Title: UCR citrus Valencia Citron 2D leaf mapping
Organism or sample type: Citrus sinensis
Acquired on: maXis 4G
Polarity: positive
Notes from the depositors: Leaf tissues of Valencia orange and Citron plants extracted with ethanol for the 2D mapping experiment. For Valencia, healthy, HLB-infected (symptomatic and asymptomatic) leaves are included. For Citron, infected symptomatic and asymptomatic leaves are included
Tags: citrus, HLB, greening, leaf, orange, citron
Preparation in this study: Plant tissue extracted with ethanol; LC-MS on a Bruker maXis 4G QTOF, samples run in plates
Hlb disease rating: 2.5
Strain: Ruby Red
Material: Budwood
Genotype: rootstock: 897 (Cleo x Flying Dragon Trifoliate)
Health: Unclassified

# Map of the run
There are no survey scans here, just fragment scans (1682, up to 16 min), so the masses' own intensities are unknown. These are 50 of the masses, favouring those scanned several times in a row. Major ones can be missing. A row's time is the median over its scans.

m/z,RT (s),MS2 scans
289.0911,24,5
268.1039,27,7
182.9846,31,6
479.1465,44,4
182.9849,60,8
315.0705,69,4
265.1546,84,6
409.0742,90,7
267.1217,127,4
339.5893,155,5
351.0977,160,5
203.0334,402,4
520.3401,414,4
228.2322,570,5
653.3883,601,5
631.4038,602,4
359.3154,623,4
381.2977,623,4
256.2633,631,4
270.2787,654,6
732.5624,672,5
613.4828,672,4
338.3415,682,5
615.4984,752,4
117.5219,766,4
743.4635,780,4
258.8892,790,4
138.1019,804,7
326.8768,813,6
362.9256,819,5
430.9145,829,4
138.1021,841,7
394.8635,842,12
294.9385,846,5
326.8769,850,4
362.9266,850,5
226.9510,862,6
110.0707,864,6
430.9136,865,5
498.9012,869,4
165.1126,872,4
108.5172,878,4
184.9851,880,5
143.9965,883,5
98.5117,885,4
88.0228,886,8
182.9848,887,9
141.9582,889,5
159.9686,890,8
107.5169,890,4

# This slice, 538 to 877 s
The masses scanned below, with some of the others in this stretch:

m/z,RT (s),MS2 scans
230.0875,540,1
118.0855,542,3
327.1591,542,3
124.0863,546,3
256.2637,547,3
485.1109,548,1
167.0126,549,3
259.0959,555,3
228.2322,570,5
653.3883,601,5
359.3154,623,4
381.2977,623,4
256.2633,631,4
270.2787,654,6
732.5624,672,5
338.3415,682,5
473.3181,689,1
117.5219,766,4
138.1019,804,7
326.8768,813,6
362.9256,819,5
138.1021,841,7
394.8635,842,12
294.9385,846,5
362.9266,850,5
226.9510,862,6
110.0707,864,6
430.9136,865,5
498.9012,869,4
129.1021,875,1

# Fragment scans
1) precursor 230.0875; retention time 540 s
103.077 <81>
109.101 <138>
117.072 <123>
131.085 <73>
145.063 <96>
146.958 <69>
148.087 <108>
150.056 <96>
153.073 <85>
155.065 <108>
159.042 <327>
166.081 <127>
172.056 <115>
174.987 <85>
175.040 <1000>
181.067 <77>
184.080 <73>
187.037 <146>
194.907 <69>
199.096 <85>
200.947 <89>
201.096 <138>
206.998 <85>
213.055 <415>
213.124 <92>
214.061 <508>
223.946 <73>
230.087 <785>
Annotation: No confident match or formula.

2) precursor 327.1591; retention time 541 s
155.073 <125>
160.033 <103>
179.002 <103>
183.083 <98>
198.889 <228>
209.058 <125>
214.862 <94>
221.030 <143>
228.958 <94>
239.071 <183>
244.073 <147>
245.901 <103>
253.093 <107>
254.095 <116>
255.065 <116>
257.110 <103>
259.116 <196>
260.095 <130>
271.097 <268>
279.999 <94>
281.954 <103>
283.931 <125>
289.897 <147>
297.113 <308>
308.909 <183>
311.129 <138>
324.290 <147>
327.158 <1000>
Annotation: Tentative composition C20H23O4+.

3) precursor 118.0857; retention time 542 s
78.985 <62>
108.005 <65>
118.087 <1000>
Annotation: Tentative composition C5H12NO2+.

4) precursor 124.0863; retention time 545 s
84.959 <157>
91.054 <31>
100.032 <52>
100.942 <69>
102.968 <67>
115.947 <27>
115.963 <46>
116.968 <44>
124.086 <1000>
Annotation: Tentative composition C6H10N3+. A better scan would help confirm this.

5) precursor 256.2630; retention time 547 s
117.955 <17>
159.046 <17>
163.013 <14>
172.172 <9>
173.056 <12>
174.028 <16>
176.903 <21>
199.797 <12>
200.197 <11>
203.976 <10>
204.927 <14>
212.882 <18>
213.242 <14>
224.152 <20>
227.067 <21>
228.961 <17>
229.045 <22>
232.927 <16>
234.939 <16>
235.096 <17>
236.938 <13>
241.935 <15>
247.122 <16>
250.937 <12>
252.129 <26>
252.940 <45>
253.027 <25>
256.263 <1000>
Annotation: Tentative composition C16H34NO+. A better scan would help confirm this.

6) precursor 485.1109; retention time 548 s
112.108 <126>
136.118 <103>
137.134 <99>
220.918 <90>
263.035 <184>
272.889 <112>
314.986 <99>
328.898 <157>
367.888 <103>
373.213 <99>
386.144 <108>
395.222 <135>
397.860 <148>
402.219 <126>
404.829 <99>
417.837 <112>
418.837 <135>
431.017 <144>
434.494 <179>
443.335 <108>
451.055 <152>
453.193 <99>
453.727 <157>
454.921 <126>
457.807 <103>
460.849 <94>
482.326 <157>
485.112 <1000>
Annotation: Tentative composition C23H21F3N2NaO3S+. Another ion of the same compound would help confirm this. Much of the strong signal is not assigned to this ion.

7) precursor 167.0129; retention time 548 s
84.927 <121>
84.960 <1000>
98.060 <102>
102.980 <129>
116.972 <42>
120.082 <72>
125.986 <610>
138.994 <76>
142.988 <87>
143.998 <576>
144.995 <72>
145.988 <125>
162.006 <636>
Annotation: Reads as calcium adduct ion (CaC5H7N2O2+). A better scan would help confirm this.

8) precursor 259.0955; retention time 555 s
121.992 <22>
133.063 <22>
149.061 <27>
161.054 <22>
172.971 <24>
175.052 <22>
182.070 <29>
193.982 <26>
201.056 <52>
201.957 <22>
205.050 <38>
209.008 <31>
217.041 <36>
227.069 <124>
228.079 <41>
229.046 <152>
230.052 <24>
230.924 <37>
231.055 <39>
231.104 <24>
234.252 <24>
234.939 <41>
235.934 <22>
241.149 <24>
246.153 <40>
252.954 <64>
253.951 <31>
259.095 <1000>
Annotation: The ion is C15H15O4+. A better scan would help confirm this.

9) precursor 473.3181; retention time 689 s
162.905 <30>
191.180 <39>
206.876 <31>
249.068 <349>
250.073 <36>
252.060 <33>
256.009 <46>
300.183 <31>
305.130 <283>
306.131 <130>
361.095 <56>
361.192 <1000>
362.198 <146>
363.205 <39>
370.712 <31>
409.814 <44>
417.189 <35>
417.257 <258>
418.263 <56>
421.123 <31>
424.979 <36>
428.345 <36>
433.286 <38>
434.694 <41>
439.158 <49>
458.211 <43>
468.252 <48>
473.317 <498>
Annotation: Ion C29H46O3P+, likely [M+H]+ of C29H45O3P; structure open.
Assigned peaks:
473.317 = C29H46O3P+ (precursor)
417.257 = C25H38O3P+ (loss of C4H8)
361.192 = C21H30O3P+
305.130 = C17H22O3P+
Ranked candidates for C29H45O3P [M+H]+:
CC(C)(C)c1ccc(OP(C)(=O)Oc2ccc(C(C)(C)C)cc2C(C)(C)C)c(C(C)(C)C)c1, p=25%
bis(2,4-ditert-butylphenyl) methyl phosphite, COP(Oc1ccc(C(C)(C)C)cc1C(C)(C)C)Oc1ccc(C(C)(C)C)cc1C(C)(C)C, p=14%
Cc1cc(C(C)(C)C)c(OP(O)Oc2ccc(C(C)(C)C)cc2C(C)(C)C)c(C(C)(C)C)c1, p=11%
none of these, p=50%

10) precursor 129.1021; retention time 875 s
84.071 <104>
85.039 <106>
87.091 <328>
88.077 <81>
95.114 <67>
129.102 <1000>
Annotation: Ion C6H13N2O+, likely [M+H]+ of C6H12N2O; structure open.
Assigned peaks:
129.102 = C6H13N2O+ (precursor)
87.091 = C4H11N2+ (loss of C2H2O)
85.039 = C3H5N2O+ (loss of C3H8)
Ranked candidates for C6H12N2O [M+H]+:
1-Acetylpiperazine, CC(=O)N1CCNCC1, p=15%
N-ethyl-N-(methyliminomethyl)acetamide, CCN(C=NC)C(C)=O, p=4%
none of these, p=81%

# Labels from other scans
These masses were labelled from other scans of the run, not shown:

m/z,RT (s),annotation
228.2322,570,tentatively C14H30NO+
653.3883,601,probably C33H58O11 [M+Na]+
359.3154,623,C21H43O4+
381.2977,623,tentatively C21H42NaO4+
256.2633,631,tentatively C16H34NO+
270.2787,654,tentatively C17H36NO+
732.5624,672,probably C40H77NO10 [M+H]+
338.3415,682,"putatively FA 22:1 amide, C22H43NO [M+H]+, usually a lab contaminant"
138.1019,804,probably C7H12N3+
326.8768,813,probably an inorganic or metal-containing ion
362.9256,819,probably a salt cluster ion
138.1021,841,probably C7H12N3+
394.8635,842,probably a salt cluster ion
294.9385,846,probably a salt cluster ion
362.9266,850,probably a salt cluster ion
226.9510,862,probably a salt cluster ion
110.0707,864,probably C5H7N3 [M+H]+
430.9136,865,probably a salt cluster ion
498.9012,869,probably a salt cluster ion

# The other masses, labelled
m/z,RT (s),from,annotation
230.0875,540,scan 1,unknown
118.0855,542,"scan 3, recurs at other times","tentatively C5H12NO2+ (perhaps background, or a peak's tail)"
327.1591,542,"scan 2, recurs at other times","tentatively C20H23O4+ (perhaps background, or a peak's tail)"
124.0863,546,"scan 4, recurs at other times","tentatively C6H10N3+ (perhaps background, or a peak's tail)"
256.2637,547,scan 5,tentatively C16H34NO+
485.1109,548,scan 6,tentatively C23H21F3N2NaO3S+ (the spectrum may be mixed)
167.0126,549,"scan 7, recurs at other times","probably a calcium adduct ion (perhaps background, or a peak's tail)"
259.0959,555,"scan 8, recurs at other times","probably C15H15O4+ (perhaps background, or a peak's tail)"
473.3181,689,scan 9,probably C29H45O3P [M+H]+
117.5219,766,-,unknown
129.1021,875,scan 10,probably C6H12N2O [M+H]+